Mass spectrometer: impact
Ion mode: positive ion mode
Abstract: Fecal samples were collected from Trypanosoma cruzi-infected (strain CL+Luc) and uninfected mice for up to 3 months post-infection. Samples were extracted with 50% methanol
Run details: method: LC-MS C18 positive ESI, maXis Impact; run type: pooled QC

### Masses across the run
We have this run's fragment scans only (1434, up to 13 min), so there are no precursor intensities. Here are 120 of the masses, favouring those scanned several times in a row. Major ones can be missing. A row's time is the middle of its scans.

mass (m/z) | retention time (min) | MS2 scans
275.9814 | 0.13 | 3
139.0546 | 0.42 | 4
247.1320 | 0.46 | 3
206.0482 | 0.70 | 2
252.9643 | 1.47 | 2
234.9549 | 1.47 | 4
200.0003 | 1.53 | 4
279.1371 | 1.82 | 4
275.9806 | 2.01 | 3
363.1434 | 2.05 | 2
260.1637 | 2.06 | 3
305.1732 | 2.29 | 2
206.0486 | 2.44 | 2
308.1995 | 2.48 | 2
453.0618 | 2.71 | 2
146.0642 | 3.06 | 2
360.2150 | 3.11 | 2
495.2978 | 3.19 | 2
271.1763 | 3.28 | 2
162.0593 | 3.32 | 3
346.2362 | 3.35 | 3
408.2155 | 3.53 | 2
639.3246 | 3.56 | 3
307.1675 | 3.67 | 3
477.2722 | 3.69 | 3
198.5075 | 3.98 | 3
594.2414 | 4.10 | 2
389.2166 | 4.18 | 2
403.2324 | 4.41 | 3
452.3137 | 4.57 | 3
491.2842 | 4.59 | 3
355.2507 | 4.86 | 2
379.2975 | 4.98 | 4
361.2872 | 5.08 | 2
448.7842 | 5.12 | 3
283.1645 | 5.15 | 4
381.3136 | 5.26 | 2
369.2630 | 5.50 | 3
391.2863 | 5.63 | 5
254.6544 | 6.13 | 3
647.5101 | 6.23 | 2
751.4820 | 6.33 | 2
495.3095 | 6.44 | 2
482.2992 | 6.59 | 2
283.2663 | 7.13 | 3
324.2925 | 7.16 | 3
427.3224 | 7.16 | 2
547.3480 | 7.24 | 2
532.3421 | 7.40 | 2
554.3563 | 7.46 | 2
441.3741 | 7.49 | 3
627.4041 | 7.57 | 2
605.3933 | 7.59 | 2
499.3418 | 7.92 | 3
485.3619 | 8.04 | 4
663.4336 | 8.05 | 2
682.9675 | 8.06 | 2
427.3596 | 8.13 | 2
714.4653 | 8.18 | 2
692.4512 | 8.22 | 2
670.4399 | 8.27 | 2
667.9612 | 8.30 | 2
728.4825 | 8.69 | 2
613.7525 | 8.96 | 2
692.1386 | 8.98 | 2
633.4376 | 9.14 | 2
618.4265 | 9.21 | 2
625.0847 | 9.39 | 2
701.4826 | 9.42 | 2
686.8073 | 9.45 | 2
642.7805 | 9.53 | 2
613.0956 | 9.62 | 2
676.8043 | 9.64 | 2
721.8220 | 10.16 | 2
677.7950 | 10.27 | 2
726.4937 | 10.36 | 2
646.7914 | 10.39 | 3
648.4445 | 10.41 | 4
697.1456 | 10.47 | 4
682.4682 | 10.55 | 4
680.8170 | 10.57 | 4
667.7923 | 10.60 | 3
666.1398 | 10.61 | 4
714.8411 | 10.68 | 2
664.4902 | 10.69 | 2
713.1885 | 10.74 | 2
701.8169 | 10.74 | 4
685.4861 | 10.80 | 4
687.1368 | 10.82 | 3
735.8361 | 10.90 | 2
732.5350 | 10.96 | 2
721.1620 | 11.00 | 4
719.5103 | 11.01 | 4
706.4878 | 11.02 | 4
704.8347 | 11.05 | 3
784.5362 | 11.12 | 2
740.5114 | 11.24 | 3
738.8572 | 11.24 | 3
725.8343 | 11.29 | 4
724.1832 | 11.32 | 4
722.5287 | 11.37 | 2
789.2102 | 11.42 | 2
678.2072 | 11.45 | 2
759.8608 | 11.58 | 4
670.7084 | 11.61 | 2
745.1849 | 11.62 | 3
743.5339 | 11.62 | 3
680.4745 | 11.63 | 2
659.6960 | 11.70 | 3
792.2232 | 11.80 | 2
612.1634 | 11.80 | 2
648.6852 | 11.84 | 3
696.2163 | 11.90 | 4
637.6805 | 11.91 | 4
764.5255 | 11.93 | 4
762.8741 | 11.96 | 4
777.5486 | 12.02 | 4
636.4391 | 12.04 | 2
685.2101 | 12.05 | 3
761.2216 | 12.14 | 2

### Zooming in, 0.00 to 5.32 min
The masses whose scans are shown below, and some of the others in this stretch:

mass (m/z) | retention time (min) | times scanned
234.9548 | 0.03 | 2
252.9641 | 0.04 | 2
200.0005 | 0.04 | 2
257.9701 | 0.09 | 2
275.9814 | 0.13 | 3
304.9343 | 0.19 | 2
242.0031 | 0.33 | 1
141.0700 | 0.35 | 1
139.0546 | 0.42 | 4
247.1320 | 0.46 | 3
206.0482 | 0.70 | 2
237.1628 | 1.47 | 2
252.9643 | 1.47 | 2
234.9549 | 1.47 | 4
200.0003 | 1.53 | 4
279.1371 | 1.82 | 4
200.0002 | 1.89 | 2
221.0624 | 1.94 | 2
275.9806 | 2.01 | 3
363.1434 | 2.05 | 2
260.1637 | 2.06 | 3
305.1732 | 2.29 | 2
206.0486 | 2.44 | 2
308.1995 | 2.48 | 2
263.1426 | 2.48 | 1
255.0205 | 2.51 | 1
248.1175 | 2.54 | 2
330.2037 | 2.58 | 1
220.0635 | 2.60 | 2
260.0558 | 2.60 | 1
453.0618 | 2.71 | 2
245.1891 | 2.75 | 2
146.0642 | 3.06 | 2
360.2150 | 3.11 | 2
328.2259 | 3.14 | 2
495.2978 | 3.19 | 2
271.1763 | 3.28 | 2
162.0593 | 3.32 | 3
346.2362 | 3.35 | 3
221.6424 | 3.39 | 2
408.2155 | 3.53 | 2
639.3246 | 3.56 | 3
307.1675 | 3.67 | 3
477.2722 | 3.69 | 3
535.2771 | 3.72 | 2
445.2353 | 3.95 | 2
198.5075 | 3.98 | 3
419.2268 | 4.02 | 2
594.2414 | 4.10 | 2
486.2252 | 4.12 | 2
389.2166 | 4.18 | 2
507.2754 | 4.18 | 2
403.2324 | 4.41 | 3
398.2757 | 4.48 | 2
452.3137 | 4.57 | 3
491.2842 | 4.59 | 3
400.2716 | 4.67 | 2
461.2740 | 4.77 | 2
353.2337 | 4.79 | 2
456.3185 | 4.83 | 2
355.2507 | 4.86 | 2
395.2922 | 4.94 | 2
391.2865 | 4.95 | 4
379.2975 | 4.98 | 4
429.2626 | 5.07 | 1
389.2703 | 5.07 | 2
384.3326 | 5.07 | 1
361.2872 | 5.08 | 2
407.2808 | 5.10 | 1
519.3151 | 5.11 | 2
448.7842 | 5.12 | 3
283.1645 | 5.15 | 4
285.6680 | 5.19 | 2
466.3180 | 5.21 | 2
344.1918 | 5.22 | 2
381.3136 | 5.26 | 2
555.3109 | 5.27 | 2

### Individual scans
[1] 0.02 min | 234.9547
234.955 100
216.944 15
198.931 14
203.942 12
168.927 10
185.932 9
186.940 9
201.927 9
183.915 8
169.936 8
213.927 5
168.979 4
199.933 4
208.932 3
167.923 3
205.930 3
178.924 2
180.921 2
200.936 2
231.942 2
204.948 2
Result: Reads as inorganic or metal-containing ion.

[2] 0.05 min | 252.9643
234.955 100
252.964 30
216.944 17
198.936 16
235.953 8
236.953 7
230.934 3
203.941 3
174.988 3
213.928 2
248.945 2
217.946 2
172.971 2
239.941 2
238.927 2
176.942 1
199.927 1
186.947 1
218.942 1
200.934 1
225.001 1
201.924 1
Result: Reads as inorganic or metal-containing ion.

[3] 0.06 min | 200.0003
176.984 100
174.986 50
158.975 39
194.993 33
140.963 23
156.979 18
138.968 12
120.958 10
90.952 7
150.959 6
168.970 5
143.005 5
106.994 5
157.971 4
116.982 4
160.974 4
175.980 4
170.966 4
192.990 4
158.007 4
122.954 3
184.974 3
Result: Reads as inorganic or metal-containing ion.

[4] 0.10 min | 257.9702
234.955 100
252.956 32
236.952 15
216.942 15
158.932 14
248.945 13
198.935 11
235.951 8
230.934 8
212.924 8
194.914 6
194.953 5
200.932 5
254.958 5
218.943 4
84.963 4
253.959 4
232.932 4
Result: Reads as inorganic or metal-containing ion.

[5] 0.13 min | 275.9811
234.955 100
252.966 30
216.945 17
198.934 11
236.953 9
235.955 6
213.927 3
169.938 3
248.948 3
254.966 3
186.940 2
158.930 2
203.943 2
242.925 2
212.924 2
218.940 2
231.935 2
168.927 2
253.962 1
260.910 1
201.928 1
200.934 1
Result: Reads as inorganic or metal-containing ion.

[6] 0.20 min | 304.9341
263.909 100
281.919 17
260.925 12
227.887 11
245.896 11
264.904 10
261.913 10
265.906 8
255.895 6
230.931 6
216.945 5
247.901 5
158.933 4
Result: Reads as inorganic or metal-containing ion.

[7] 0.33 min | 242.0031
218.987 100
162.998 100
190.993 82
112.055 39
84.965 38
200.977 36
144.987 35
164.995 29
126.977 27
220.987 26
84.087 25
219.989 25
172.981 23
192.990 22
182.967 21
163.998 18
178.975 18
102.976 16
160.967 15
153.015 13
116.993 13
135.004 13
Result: Reads as inorganic or metal-containing ion.

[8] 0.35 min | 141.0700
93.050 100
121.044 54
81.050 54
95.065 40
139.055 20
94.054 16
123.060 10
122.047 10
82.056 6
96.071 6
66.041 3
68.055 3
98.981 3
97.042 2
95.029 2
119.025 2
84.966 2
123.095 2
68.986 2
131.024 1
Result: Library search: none. Formula: undetermined. Precursor loses H2O to 123.060, CH2O2 to 95.065.

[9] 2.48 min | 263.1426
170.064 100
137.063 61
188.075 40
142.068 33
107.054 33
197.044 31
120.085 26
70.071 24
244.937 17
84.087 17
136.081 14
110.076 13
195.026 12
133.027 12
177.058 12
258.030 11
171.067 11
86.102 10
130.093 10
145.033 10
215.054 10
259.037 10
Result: Ion formula probably C11H23N2O3S+. The call may need more than this one scan.
Fragment ions:
- 107.054: C4H11OS+
- 120.085: C5H14NS+
- 136.081: C5H14NOS+
- 137.063: C5H13O2S+
- 145.033: C6H9O2S+
- 170.064: C8H12NOS+
- 177.058: C7H13O3S+
- 188.075: C8H14NO2S+

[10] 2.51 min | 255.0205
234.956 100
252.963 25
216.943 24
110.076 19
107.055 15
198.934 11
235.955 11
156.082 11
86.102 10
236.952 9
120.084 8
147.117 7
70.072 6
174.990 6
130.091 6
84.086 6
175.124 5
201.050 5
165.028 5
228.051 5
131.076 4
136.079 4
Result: Reads as inorganic or metal-containing ion.

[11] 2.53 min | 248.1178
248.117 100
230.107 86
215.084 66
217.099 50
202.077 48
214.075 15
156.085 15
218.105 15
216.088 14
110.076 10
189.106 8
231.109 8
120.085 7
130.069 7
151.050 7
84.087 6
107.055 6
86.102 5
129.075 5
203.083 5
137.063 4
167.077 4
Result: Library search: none. Formula: undetermined. Precursor loses H2O to 230.107, C2H6O to 202.077.

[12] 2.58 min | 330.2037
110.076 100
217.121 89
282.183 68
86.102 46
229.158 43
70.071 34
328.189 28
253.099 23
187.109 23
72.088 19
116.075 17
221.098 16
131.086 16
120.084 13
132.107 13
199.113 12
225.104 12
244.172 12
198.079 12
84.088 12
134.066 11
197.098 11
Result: C15H28N3O5+; most likely C15H27N3O5 as [M+H]+. No structure assigned.

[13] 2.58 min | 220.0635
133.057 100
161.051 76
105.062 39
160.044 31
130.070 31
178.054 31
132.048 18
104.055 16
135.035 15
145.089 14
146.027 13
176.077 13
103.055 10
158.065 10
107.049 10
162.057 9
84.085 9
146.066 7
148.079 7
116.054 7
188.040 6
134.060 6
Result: Ion formula probably C11H10NO4+. Another ion of the same compound would help confirm this. Much of the strong signal is not assigned to this ion.

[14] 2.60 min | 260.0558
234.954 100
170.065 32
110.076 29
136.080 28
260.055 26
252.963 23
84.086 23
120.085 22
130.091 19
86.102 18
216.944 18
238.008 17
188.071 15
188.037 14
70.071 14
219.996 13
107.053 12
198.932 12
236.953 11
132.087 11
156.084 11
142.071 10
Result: Probably not a sample metabolite as such: iron adduct ion, FeC7H19NO4Na+.

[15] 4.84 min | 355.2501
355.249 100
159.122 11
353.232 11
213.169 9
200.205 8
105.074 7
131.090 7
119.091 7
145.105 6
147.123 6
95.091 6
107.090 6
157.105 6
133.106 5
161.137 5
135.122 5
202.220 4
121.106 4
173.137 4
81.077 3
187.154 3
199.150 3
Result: Ion formula probably C20H35O5+.

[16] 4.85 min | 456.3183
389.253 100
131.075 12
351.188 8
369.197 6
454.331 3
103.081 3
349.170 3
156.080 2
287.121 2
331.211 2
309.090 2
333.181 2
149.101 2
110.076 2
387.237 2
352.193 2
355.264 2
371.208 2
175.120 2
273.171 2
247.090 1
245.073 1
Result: C21H46NO9+; most likely C21H42O9 as [M+NH4]+. No structure assigned. A better scan would help confirm this.
Fragment ions:
- 389.253: C20H37O7+

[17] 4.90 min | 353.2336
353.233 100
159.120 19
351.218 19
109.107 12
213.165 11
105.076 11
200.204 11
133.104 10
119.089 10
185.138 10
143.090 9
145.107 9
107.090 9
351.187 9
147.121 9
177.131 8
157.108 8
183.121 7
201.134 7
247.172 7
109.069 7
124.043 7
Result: Ion formula probably C20H33O5+.

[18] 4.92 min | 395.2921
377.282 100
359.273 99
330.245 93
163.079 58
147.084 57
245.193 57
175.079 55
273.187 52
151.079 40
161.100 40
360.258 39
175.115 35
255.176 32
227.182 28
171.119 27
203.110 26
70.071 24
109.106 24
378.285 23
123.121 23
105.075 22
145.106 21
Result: Composition C22H39N2O4+; not identified further. A better scan would help confirm this. Much of the strong signal is not assigned to this ion.

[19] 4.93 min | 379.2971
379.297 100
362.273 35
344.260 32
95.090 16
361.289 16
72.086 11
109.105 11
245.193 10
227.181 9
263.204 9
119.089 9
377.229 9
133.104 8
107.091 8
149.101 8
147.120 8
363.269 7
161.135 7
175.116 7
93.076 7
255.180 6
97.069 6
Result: Composition C22H39N2O3+; not identified further.

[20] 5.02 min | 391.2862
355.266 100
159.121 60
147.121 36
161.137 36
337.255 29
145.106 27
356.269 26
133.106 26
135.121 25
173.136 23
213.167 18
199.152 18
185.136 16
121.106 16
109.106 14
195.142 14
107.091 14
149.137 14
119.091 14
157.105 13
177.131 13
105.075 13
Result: Composition C24H39O4+; not identified further. A better scan would help confirm this. Much of the strong signal is not assigned to this ion.

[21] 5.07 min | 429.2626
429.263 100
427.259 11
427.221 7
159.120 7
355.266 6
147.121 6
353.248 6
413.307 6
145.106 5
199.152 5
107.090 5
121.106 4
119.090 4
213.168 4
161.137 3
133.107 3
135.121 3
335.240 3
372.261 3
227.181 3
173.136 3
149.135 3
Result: Ion formula probably C24H38NaO5+.

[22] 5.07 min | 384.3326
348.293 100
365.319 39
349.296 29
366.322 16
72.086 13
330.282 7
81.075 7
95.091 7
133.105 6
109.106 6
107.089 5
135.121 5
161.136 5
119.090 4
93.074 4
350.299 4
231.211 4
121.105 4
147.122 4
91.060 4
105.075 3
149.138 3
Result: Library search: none. Formula: undetermined.

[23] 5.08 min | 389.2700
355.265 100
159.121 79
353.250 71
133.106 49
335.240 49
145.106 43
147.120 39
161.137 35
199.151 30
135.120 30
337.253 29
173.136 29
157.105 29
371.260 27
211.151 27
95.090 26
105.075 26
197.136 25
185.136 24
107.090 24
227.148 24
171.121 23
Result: Composition C24H37O4+; not identified further. Much of the strong signal is not assigned to this ion.

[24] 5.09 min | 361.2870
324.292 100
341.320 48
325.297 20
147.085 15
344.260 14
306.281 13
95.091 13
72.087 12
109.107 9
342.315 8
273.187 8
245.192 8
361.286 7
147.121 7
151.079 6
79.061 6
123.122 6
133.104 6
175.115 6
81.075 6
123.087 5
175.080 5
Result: Composition C22H37N2O2+; not identified further. A better scan would help confirm this. Much of the strong signal is not assigned to this ion.

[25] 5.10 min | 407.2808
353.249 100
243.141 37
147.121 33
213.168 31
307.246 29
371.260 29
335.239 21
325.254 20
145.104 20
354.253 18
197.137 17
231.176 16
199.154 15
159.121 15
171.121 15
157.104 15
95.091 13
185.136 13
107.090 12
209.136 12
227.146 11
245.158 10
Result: Composition C24H39O5+; not identified further. A better scan would help confirm this. Much of the strong signal is not assigned to this ion.

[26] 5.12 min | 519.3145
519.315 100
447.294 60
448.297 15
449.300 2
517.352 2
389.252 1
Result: C24H48NaO10+; most likely C24H48O10 as [M+Na]+. No structure assigned. Class: Carboxylic acids and derivatives.
Candidates for C24H48O10 [M+Na]+, with the chance of each:
- CC(O)COC(C)COC(C)COC(C)COC(C)COC(C)COC(C)COCCC(=O)O (0.22)
- CC(O)COC(C)COC(C)COC(C)COC(C)COC(C)COC(C)COC(C)C(=O)O (in silico) (0.04)
- CCCCCCCOCCOCCOCCOCCOCCOCCOCCOCCC(=O)O (0.03)
- CC(CO)OCC(C)OCC(C)OCC(C)OCC(C)OCC(C)OCC(C)OCCC(=O)O (in silico) (0.03)
- something else (0.68)

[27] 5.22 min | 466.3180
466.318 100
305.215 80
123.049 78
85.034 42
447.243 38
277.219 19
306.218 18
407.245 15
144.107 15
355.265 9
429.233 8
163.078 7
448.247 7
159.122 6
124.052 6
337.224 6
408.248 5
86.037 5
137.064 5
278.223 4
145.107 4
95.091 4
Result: Composition C26H44NO6+; not identified further.

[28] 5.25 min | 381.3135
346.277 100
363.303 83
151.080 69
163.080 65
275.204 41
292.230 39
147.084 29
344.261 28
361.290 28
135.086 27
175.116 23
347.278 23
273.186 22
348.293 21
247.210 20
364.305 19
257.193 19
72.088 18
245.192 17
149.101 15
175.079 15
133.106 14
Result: Ion formula probably C22H41N2O3+. A better scan would help confirm this. Much of the strong signal is not assigned to this ion.

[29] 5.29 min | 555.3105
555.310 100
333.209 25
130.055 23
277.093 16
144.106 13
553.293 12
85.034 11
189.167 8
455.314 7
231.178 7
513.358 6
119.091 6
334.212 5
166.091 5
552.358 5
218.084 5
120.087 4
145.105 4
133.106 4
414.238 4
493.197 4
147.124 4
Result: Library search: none. Formula: undetermined. Fragments with one fitting formula: 147.124 C5H15N4O+.

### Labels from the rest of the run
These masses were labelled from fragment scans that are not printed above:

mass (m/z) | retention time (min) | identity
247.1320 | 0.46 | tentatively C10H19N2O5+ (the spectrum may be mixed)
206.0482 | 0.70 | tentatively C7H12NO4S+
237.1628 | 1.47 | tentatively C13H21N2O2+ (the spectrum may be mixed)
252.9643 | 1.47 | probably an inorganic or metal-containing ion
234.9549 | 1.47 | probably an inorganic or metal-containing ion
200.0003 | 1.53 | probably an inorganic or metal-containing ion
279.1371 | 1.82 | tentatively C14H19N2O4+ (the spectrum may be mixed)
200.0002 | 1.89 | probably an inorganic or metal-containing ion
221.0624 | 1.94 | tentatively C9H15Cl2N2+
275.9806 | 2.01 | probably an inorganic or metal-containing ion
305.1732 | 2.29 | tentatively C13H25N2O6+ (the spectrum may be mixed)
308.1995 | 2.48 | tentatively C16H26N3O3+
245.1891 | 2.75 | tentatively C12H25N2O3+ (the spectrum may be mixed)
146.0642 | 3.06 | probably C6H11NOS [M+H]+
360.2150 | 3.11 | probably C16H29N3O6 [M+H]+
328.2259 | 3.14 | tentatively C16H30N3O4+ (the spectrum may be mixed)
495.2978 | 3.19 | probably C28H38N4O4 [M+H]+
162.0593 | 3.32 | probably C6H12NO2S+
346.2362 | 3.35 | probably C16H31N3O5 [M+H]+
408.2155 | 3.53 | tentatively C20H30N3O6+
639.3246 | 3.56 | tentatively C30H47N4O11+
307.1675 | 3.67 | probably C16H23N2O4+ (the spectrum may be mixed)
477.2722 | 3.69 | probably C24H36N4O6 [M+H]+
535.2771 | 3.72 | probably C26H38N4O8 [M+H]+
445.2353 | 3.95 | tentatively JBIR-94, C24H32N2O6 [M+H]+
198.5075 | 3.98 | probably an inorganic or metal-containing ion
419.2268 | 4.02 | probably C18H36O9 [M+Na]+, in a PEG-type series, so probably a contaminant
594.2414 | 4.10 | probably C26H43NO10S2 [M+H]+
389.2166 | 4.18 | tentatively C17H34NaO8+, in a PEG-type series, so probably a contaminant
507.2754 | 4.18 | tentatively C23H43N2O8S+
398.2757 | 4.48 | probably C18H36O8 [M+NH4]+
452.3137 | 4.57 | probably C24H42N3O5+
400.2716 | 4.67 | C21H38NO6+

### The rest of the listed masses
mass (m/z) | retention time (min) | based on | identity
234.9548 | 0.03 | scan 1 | probably an inorganic or metal-containing ion
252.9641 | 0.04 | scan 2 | probably an inorganic or metal-containing ion
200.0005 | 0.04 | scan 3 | probably an inorganic or metal-containing ion
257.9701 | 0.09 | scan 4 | probably an inorganic or metal-containing ion
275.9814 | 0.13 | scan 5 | probably an inorganic or metal-containing ion
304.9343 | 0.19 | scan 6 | probably an inorganic or metal-containing ion
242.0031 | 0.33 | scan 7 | probably an inorganic or metal-containing ion
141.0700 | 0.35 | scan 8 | unassigned
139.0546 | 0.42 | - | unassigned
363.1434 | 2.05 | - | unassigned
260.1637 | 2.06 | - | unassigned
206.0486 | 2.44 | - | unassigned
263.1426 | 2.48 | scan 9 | tentatively C11H23N2O3S+
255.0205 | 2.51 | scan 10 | probably an inorganic or metal-containing ion
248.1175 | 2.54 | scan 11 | unassigned
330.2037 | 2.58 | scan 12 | probably C15H27N3O5 [M+H]+
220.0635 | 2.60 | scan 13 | tentatively C11H10NO4+ (the spectrum may be mixed)
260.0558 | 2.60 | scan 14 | probably an iron adduct ion
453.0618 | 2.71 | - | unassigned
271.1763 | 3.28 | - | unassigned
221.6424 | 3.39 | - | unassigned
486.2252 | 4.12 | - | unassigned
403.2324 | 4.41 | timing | probably [M+Na]+ of the molecule that gives 398.2757 (C18H36O8)
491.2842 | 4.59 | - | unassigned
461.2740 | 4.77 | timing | probably [M+Na]+ of the molecule that gives 456.3185 (C21H42O9)
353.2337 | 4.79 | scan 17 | tentatively C20H33O5+
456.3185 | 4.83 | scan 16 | probably C21H42O9 [M+NH4]+
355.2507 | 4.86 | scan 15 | tentatively C20H35O5+
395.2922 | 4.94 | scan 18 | probably C22H39N2O4+ (the spectrum may be mixed)
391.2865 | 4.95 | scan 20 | probably C24H39O4+ (the spectrum may be mixed)
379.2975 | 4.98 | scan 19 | probably C22H39N2O3+
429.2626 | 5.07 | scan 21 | tentatively C24H38NaO5+
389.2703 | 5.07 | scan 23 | probably C24H37O4+ (the spectrum may be mixed)
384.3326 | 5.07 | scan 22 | unassigned
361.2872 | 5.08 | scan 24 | probably C22H37N2O2+ (the spectrum may be mixed)
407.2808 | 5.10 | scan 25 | probably C24H39O5+ (the spectrum may be mixed)
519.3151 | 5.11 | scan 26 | probably C24H48O10 [M+Na]+
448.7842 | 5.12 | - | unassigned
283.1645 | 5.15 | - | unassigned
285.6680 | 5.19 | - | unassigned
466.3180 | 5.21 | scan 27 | probably C26H44NO6+
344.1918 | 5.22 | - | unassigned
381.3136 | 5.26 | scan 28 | tentatively C22H41N2O3+ (the spectrum may be mixed)
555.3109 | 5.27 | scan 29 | unassigned

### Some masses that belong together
- At 4.48 min, 2 masses probably come from one molecule, C18H36O8: 398.2757 [M+NH4]+ and 403.2324 [M+Na]+.
- At 4.83 min, 2 masses probably come from one molecule, C21H42O9: 456.3185 [M+NH4]+ and 461.2740 [M+Na]+.